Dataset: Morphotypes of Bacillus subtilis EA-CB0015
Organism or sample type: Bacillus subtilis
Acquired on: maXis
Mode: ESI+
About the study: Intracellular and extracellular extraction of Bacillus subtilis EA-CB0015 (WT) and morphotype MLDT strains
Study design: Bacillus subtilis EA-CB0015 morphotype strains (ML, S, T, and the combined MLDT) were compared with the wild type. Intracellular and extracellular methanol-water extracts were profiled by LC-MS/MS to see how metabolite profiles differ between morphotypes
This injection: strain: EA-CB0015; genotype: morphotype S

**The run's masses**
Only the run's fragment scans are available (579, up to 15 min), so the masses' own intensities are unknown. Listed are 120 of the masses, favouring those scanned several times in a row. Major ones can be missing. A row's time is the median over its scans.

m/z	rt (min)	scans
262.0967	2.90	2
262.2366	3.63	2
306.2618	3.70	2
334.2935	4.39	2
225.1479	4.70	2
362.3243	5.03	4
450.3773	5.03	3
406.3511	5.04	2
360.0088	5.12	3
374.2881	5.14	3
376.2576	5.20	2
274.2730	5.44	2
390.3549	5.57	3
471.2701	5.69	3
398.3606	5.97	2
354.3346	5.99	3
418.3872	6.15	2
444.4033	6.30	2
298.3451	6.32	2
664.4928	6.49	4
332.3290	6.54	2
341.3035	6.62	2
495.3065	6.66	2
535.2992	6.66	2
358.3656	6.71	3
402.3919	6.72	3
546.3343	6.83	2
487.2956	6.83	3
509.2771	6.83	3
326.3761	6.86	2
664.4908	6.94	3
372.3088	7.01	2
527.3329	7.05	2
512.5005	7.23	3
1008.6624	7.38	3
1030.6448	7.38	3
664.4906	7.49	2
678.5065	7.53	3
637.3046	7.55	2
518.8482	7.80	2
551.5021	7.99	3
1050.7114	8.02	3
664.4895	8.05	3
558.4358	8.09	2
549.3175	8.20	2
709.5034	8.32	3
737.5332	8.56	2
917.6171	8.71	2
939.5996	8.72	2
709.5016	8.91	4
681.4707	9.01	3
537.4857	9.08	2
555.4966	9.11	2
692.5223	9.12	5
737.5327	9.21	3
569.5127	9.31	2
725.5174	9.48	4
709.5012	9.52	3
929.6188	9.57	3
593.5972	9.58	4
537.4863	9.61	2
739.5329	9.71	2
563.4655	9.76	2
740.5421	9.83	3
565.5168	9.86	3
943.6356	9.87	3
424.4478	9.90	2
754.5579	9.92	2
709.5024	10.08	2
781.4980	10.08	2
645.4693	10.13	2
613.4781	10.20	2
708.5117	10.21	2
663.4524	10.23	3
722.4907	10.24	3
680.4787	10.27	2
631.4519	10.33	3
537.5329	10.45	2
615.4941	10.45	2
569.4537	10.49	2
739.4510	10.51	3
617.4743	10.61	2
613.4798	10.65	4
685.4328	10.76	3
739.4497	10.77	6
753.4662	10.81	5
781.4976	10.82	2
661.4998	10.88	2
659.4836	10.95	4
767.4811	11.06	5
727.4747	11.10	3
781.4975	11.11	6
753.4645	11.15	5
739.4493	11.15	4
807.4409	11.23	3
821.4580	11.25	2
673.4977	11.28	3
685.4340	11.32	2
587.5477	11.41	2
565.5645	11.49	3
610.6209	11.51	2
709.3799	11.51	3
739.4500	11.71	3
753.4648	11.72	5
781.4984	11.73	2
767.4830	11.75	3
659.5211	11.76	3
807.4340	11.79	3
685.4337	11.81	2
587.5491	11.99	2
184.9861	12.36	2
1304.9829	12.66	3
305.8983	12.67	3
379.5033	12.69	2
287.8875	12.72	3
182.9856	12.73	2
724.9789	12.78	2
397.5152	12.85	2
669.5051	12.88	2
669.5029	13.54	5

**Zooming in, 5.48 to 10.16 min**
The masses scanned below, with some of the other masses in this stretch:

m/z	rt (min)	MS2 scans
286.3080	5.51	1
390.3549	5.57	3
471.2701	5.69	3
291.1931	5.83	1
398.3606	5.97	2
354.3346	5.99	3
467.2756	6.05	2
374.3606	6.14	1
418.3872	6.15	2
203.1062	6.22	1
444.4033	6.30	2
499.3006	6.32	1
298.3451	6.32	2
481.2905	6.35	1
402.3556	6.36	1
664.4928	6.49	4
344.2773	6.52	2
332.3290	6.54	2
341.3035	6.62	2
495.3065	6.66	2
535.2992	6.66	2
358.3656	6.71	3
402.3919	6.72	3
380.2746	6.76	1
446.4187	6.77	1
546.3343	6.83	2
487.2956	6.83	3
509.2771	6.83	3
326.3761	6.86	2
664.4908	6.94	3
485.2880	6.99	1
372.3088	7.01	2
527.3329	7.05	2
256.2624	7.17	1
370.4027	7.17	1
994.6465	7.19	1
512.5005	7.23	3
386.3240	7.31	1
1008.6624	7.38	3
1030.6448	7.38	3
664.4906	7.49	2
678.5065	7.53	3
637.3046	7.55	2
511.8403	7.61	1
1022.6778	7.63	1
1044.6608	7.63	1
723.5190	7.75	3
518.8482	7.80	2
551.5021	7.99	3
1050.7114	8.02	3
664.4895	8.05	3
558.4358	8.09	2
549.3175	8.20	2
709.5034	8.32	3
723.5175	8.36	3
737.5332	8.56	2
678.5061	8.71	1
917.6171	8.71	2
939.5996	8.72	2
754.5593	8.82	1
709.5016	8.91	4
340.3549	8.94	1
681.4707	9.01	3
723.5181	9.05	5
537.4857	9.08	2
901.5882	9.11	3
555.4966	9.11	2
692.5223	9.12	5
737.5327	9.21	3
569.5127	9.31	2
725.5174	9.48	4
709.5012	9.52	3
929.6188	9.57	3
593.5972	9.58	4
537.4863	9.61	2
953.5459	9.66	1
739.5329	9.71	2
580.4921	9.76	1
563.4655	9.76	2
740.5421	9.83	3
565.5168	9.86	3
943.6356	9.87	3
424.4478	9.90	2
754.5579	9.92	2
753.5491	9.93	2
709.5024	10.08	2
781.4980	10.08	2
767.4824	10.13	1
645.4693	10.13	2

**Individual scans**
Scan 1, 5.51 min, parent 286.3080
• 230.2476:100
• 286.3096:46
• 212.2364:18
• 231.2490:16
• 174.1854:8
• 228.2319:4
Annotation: C18H40NO+; most likely C18H39NO as [M+H]+. No structure assigned. Confidence 0.75.
Annotated peaks: 286.3096 = precursor; 230.2476 = C14H32NO+ loss of C4H8; 228.2319 = C14H30NO+ loss of C4H10; 212.2364 = C14H30N+ loss of C4H10O; 174.1854 = C10H24NO+ loss of C8H16

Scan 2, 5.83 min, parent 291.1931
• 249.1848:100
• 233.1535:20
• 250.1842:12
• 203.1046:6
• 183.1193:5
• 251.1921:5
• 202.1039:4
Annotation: Ion formula C18H27O3+; adduct and structure open. This scan alone may not settle the call. Confidence 0.95.
Annotated peaks: 249.1848 = C16H25O2+ loss of C2H2O; 233.1535 = C15H21O2+ loss of C3H6O

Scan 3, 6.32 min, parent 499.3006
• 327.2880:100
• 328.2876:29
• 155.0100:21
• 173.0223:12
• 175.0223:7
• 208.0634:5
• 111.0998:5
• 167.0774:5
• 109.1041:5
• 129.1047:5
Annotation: A weak lead: LPG 17:0, C23H47O9P, [M+H]+. Confidence 0.91.
Annotated peaks: 327.2880 = C20H39O3+ loss of C3H9O6P; 155.0100 = C3H8O5P+

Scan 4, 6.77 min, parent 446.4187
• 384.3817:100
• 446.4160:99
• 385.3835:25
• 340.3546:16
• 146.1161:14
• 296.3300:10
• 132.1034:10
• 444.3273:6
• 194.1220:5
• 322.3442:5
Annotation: Low-mass fragments fit 132.1034 C6H14NO2+. Tentative formulas, best first: C26H56NO4+, score 0.13. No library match.

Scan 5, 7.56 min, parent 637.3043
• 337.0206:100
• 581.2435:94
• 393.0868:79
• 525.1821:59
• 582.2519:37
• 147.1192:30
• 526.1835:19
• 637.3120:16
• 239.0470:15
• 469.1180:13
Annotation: Ion formula probably C33H51O8P2+. Confidence 0.58.
Annotated peaks: 637.3120 = precursor; 581.2435 = C29H43O8P2+ loss of C4H8; 525.1821 = C25H35O8P2+ loss of C8H16; 469.1180 = C21H27O8P2+ loss of C12H24; 393.0868 = C15H23O8P2+

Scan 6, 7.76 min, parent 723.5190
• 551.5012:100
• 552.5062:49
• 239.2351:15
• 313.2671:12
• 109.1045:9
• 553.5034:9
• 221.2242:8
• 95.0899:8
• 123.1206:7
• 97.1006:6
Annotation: Ion formula probably C38H76O10P+.
Annotated peaks: 97.1006 = C7H13+

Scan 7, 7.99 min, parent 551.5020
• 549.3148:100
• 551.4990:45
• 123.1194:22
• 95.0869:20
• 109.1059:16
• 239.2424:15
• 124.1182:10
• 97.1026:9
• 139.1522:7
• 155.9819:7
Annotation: Ion formula probably C35H67O4+. Much of the strong signal is not assigned to this ion.

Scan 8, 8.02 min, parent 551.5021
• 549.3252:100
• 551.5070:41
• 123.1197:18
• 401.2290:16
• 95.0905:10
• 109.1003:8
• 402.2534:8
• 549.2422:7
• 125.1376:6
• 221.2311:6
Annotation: Formula: undetermined. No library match.

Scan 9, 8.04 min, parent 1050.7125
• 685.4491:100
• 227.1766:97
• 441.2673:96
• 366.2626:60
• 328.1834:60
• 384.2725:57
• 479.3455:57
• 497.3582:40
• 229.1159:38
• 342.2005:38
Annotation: Likely Surfactin D, CC(C)CCCCCCCCCCC1CC(=O)NC(CCC(=O)O)C(=O)NC(CC(C)C)C(=O)NC(CC(C)C)C(=O)NC(C(C)C)C(=O)NC(CC(=O)O)C(=O)NC(CC(C)C)C(=O)NC(CC(C)C)C(=O)O1 or a close isomer (C54H95N7O13, [M+H]+). Confidence 0.90.
Annotated peaks: 229.1159 = C5H17N4O6+; 227.1766 = C12H23N2O2+
Structure candidates for C54H95N7O13 [M+H]+, most likely first: Surfactin D, CC(C)CCCCCCCCCCC1CC(=O)NC(CCC(=O)O)C(=O)NC(CC(C)C)C(=O)NC(CC(C)C)C(=O)NC(C(C)C)C(=O)NC(CC(=O)O)C(=O)NC(CC(C)C)C(=O)NC(CC(C)C)C(=O)O1, p=0.05; CCCCCCCCCCCCCC1CC(=O)NC(CCC(=O)O)C(=O)NC(CC(C)C)C(=O)NC(CC(C)C)C(=O)NC(C(C)C)C(=O)NC(CC(=O)O)C(=O)NC(CC(C)C)C(=O)NC(CC(C)C)C(=O)O1 (in silico), p=0.04; CCCC1NC(=O)C(CCC(=O)O)NC(=O)CC(CCCCCCCCCCCC(C)C)OC(=O)C(C(C)C)NC(=O)C(CC(C)C)NC(=O)C(CC(=O)O)NC(=O)C(CC(C)C)NC(=O)C(CC(C)C)NC1=O, p=0.04; other, p=0.87

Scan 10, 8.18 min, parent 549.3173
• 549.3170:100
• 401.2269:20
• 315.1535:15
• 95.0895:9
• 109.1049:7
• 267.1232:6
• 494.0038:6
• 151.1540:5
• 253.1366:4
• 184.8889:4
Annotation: Ion formula probably C32H46NaO6+. Another ion of the same compound would help confirm this.

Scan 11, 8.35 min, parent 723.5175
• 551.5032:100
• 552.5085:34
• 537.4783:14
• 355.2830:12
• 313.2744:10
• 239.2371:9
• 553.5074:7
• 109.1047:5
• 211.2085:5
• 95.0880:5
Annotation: Ion formula probably C38H76O10P+.
Annotated peaks: 551.5032 = C35H67O4+ loss of C3H9O6P; 355.2830 = C21H39O4+; 313.2744 = C19H37O3+; 239.2371 = C16H31O+

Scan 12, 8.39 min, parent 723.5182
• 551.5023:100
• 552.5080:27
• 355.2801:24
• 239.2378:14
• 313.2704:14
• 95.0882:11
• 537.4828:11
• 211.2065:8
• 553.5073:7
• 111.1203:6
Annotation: Ion formula probably C38H76O10P+.
Annotated peaks: 551.5023 = C35H67O4+ loss of C3H9O6P; 239.2378 = C16H31O+; 211.2065 = C14H27O+

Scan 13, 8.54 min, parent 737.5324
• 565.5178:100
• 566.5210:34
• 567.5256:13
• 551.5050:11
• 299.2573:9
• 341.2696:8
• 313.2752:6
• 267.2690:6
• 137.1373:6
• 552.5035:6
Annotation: C39H78O10P+; most likely C39H77O10P as [M+H]+. No structure assigned. Confidence 0.96. Class: Glycerophospholipids.
Annotated peaks: 565.5178 = C36H69O4+ loss of C3H9O6P; 551.5050 = C35H67O4+ loss of C4H11O6P; 341.2696 = C20H37O4+; 313.2752 = C19H37O3+; 299.2573 = C18H35O3+; 267.2690 = C18H35O+

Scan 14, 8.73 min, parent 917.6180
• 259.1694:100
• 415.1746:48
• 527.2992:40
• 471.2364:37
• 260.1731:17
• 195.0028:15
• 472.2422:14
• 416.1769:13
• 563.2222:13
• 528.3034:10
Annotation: Likely CC(C)(C)c1cc(CCC(=O)OCC(CO)(COC(=O)CCc2cc(C(C)(C)C)c(O)c(C(C)(C)C)c2)COC(=O)CCc2cc(C(C)(C)C)c(O)c(C(C)(C)C)c2)cc(C(C)(C)C)c1O (C56H84O10, [M+H]+). Confidence 0.72.
Annotated peaks: 527.2992 = C31H43O7+; 415.1746 = C23H27O7+; 259.1694 = C17H23O2+
Structure candidates for C56H84O10 [M+H]+, most likely first: CC(C)(C)c1cc(CCC(=O)OCC(CO)(COC(=O)CCc2cc(C(C)(C)C)c(O)c(C(C)(C)C)c2)COC(=O)CCc2cc(C(C)(C)C)c(O)c(C(C)(C)C)c2)cc(C(C)(C)C)c1O, p=0.72; other, p=0.28

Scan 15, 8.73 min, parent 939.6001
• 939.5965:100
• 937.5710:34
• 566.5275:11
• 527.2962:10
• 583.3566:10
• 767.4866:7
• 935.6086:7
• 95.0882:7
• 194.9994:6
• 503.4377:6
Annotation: Comes out with scan 14, and the two masses fit one molecule, C56H84O10, as [M+H]+ there and [M+Na]+ here. The ion is then C56H84NaO10+.

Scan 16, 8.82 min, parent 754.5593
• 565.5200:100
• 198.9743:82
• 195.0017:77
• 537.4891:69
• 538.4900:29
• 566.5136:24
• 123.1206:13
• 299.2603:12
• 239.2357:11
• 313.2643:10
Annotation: Ion formula probably C39H81NO10P+. Confidence 0.75.
Annotated peaks: 566.5136 = C35H68NO4+; 565.5200 = C36H69O4+; 537.4891 = C34H65O4+; 299.2603 = C18H35O3+; 239.2357 = C16H31O+

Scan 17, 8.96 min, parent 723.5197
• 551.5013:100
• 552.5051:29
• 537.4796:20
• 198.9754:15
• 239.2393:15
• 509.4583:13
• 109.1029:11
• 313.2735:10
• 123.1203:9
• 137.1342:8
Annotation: Ion formula probably C38H76O10P+.
Annotated peaks: 509.4583 = C32H61O4+; 313.2735 = C19H37O3+; 239.2393 = C16H31O+; 137.1342 = C10H17+; 109.1029 = C8H13+

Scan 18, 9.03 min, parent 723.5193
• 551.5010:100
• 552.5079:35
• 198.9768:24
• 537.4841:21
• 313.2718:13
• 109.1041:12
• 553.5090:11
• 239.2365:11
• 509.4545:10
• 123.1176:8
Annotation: Ion formula probably C38H76O10P+.
Annotated peaks: 509.4545 = C32H61O4+; 313.2718 = C19H37O3+; 239.2365 = C16H31O+; 123.1176 = C9H15+

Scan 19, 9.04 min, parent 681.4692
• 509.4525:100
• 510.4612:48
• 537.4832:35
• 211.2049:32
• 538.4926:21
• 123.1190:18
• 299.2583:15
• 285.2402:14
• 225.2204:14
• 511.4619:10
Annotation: C35H70O10P+; most likely C35H69O10P as [M+H]+. No structure assigned. Confidence 0.94.
Annotated peaks: 299.2583 = C18H35O3+; 225.2204 = C15H29O+; 211.2049 = C14H27O+

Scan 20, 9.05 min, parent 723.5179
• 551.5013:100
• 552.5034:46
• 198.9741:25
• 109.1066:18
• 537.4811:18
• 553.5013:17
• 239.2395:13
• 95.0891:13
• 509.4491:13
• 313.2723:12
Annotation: Ion formula probably C38H76O10P+.
Annotated peaks: 313.2723 = C19H37O3+; 239.2395 = C16H31O+

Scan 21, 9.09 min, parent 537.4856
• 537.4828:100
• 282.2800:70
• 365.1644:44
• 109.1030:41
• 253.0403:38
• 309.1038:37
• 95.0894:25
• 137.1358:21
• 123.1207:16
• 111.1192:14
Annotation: Low-mass fragments fit 109.1030 C8H13+. Formula: undetermined. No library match.

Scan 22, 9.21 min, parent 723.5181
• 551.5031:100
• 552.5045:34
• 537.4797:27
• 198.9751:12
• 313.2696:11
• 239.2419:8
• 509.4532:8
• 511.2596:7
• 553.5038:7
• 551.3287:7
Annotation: Ion formula probably C38H76O10P+.
Annotated peaks: 551.5031 = C35H67O4+ loss of C3H9O6P

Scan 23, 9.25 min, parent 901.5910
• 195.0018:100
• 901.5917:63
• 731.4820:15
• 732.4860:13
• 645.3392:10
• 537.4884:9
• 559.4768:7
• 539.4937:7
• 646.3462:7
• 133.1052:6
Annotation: Ion formula probably C50H87NaO10P+.
Annotated peaks: 559.4768 = C36H63O4+; 195.0018 = C3H9NaO6P+

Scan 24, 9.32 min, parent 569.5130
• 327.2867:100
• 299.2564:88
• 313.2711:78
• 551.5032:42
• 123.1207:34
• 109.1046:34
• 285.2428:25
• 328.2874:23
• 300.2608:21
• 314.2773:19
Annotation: Ion formula C35H69O5+; adduct and structure open.

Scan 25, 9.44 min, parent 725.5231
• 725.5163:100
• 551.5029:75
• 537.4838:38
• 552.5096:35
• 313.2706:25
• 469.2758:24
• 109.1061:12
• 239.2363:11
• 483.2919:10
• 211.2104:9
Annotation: Formula: undetermined. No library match.

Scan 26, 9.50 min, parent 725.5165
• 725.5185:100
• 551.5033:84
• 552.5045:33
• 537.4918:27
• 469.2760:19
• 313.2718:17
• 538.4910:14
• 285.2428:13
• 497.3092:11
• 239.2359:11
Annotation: Formula: undetermined. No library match.

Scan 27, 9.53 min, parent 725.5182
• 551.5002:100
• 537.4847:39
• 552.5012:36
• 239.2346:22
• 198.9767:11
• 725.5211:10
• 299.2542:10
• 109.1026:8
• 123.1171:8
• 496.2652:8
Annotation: Low-mass fragments fit 123.1171 C9H15+, 109.1026 C8H13+. Formula: undetermined. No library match.

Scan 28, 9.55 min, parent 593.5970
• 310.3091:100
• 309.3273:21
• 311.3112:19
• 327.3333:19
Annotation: [M+H]+ of C38H76N2O2; a weak lead is CCCCCCCCCCCCCCCCCC(=O)NCCNC(=O)CCCCCCCCCCCCCCCCC or something close to it. This scan alone may not settle the call. Confidence 0.61.
Annotated peaks: 310.3091 = C20H40NO+; 309.3273 = C20H41N2+

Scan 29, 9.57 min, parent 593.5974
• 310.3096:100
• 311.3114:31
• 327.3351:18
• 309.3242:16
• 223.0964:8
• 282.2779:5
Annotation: [M+H]+ of C38H76N2O2; a weak lead is CCCCCCCCCCCCCCCCCC(=O)NCCNC(=O)CCCCCCCCCCCCCCCCC or something close to it. This scan alone may not settle the call. Confidence 0.61.
Annotated peaks: 327.3351 = C20H43N2O+; 310.3096 = C20H40NO+; 282.2779 = C18H36NO+

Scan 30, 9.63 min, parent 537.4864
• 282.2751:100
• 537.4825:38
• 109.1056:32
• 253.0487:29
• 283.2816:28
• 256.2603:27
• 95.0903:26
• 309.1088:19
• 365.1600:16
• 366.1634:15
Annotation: Formula: undetermined. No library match.

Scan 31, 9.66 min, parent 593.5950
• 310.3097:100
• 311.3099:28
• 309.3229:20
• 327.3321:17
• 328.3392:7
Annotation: [M+H]+ of C38H76N2O2; a weak lead is CCCCCCCCCCCCCCCCCC(=O)NCCNC(=O)CCCCCCCCCCCCCCCCC or something close to it. This scan alone may not settle the call. Confidence 0.58.
Annotated peaks: 310.3097 = C20H40NO+

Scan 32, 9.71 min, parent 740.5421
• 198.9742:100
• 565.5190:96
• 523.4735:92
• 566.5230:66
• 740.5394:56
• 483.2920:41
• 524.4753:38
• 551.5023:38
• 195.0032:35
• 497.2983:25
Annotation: Ion formula probably C38H79NO10P+. This scan alone may not settle the call. Confidence 0.89.
Annotated peaks: 740.5394 = precursor; 565.5190 = C36H69O4+; 551.5023 = C35H67O4+; 523.4735 = C33H63O4+

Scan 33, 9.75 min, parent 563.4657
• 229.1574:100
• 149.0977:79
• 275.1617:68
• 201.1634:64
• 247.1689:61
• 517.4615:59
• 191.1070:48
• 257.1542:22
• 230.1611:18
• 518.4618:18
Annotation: C35H63O5+; most likely C35H62O5 as [M+H]+. No structure assigned. Confidence 0.87.
Annotated peaks: 517.4615 = C34H61O3+ loss of CH2O2; 257.1542 = C17H21O2+; 247.1689 = C16H23O2+; 229.1574 = C16H21O+; 201.1634 = C15H21+; 191.1070 = C12H15O2+; 149.0977 = C10H13O+

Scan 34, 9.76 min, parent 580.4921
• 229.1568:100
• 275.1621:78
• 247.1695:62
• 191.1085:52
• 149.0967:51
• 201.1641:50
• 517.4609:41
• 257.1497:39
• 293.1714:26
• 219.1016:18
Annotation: Elutes with scan 33, and together they fit one molecule, C35H62O5, as [M+H]+ there and [M+NH4]+ here. That would make the ion C35H66NO5+.

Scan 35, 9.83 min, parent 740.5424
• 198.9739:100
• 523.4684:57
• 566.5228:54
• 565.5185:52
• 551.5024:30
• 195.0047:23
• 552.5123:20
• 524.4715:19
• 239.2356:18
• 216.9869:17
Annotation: Ion formula probably C38H79NO10P+. Confidence 0.80. Class: Glycerophospholipids. This scan alone may not settle the call.
Annotated peaks: 565.5185 = C36H69O4+; 551.5024 = C35H67O4+; 239.2356 = C16H31O+; 195.0047 = C5H8O6P+

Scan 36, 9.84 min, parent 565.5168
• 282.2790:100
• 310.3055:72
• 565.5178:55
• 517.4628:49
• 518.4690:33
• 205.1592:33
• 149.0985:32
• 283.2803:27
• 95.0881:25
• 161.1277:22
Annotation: Ion formula probably C36H69O4+. Another ion of the same compound would help confirm this. Much of the strong signal is not assigned to this ion.

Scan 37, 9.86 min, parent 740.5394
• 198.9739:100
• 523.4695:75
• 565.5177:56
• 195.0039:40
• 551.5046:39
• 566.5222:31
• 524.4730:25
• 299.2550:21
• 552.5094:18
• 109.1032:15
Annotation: PG 32:0, C38H75O10P, [M+NH4]+; phosphatidylglycerol (or its isomer BMP) by its class-specific fragments. Only the total of carbons and double bonds is known.
Annotated peaks: 565.5177 = C36H69O4+; 551.5046 = C35H67O4+; 523.4695 = C33H63O4+

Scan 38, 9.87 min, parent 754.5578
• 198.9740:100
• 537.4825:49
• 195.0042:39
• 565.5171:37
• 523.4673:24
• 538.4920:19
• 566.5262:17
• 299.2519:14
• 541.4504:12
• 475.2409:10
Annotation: PG 33:0, C39H77O10P, [M+NH4]+; phosphatidylglycerol (or its isomer BMP) by its class-specific fragments.
Annotated peaks: 541.4504 = C32H61O6+; 195.0042 = C5H8O6P+

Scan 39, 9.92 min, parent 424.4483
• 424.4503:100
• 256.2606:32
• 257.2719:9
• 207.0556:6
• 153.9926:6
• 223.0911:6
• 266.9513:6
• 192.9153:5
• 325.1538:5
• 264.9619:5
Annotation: Ion formula probably C28H58NO+.

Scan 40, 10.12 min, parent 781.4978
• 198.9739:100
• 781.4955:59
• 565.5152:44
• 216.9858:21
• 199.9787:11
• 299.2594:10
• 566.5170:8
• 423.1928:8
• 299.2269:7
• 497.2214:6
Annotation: Ion formula probably C41H75NaO10P+.

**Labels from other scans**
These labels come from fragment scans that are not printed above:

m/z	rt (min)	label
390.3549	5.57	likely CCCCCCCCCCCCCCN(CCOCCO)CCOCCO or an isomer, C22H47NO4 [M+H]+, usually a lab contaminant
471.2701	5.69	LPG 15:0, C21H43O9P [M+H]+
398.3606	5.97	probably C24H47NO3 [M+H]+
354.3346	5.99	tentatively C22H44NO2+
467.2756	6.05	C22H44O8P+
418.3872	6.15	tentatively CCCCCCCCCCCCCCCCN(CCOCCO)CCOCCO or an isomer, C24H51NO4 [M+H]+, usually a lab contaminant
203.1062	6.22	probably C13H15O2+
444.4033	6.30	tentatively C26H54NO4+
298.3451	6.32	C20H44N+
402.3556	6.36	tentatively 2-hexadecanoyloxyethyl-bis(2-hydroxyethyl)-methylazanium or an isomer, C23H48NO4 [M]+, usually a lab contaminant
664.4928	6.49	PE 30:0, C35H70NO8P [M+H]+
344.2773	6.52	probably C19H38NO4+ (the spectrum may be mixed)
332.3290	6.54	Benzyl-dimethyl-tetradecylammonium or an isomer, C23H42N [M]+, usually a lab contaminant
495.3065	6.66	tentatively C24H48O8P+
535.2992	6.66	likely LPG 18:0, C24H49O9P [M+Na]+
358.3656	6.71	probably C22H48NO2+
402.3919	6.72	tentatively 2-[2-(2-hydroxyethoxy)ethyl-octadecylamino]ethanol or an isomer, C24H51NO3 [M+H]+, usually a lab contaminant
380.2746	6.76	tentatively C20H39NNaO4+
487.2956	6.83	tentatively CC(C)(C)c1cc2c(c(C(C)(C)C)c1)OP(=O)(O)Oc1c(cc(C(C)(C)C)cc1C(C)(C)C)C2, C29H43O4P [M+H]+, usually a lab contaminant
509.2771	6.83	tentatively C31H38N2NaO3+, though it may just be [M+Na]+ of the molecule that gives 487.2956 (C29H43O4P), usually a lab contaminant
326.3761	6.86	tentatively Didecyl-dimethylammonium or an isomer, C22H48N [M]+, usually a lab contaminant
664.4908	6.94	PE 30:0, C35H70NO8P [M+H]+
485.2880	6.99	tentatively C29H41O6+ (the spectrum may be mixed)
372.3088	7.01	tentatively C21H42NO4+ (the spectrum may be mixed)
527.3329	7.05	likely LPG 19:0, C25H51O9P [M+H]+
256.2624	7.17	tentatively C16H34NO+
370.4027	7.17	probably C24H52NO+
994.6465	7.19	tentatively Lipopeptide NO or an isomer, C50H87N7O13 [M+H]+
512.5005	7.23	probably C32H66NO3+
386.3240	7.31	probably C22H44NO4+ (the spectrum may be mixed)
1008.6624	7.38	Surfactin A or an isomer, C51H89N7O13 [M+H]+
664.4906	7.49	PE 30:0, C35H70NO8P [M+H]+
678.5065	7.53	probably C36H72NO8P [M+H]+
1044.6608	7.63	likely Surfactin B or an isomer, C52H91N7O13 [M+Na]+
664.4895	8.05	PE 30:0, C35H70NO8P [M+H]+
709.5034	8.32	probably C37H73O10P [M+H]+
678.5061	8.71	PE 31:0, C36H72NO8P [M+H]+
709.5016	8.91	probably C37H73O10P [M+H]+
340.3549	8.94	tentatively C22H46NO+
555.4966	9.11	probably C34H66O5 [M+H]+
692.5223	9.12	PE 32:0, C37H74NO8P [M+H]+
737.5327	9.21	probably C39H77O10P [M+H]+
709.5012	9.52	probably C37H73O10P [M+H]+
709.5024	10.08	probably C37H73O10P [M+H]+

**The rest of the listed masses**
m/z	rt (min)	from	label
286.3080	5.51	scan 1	probably C18H39NO [M+H]+
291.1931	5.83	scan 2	probably C18H27O3+
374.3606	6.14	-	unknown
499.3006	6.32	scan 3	tentatively LPG 17:0, C23H47O9P [M+H]+
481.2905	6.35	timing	probably [M+H-H2O]+ of the molecule that gives 499.3006 (tentatively LPG 17:0)
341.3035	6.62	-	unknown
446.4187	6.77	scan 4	unknown
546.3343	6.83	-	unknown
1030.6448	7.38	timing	probably [M+Na]+ of the molecule that gives 1008.6624 (Surfactin A or an isomer)
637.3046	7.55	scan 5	tentatively C33H51O8P2+
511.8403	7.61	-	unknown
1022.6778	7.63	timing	probably [M+H]+ of the molecule that gives 1044.6608 (likely Surfactin B or an isomer)
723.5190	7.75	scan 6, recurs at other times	tentatively C38H76O10P+ (perhaps background, or a peak's tail)
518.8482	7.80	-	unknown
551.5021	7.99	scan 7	tentatively C35H67O4+ (the spectrum may be mixed)
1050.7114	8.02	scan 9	likely Surfactin D or an isomer, C54H95N7O13 [M+H]+
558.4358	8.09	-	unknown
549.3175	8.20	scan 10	tentatively C32H46NaO6+
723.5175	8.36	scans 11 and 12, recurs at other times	tentatively C38H76O10P+ (perhaps background, or a peak's tail)
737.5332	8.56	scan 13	probably C39H77O10P [M+H]+
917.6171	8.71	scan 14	likely CC(C)(C)c1cc(CCC(=O)OCC(CO)(COC(=O)CCc2cc(C(C)(C)C)c(O)c(C(C)(C)C)c2)COC(=O)CCc2cc(C(C)(C)C)c(O)c(C(C)(C)C)c2)cc(C(C)(C)C)c1O, C56H84O10 [M+H]+, usually a lab contaminant
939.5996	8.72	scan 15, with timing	probably [M+Na]+ of the molecule that gives 917.6171 (C56H84O10), usually a lab contaminant
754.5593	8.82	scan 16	tentatively C39H81NO10P+
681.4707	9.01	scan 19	probably C35H69O10P [M+H]+
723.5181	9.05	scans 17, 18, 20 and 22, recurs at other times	tentatively C38H76O10P+ (perhaps background, or a peak's tail)
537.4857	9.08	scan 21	unknown
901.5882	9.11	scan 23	tentatively C50H87NaO10P+
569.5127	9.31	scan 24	probably C35H69O5+
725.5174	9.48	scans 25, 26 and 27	unknown
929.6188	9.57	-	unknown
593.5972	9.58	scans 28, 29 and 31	tentatively CCCCCCCCCCCCCCCCCC(=O)NCCNC(=O)CCCCCCCCCCCCCCCCC or an isomer, C38H76N2O2 [M+H]+, usually a lab contaminant
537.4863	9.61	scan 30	unknown
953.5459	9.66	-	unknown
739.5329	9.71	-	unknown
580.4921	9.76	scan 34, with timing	probably [M+NH4]+ of the molecule that gives 563.4655 (C35H62O5)
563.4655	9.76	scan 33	probably C35H62O5 [M+H]+
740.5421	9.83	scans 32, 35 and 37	PG 32:0 or its isomer BMP, C38H75O10P [M+NH4]+
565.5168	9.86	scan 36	tentatively C36H69O4+ (the spectrum may be mixed)
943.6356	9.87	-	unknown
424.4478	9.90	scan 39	tentatively C28H58NO+
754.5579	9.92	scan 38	PG 33:0 or its isomer BMP, C39H77O10P [M+NH4]+
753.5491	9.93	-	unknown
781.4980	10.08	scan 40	tentatively C41H75NaO10P+
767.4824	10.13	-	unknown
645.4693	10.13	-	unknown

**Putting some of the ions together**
- At 6.32 min, 2 masses probably come from one molecule, tentatively LPG 17:0 (C23H47O9P): 499.3006 [M+H]+ and 481.2905 [M+H-H2O]+.
- At 7.38 min, 2 masses probably come from one molecule, Surfactin A or an isomer (C51H89N7O13): 1008.6624 [M+H]+ and 1030.6448 [M+Na]+.
- At 7.63 min, 2 masses probably come from one molecule, likely Surfactin B or an isomer (C52H91N7O13): 1044.6608 [M+Na]+ and 1022.6778 [M+H]+.
- At 8.71 min, 2 masses probably come from one molecule, likely CC(C)(C)c1cc(CCC(=O)OCC(CO)(COC(=O)CCc2cc(C(C)(C)C)c(O)c(C(C)(C)C)c2)COC(=O)CCc2cc(C(C)(C)C)c(O)c(C(C)(C)C)c2)cc(C(C)(C)C)c1O (C56H84O10), usually a lab contaminant: 917.6171 [M+H]+ and 939.5996 [M+Na]+.
- At 9.76 min, 2 masses probably come from one molecule, C35H62O5: 563.4655 [M+H]+ and 580.4921 [M+NH4]+.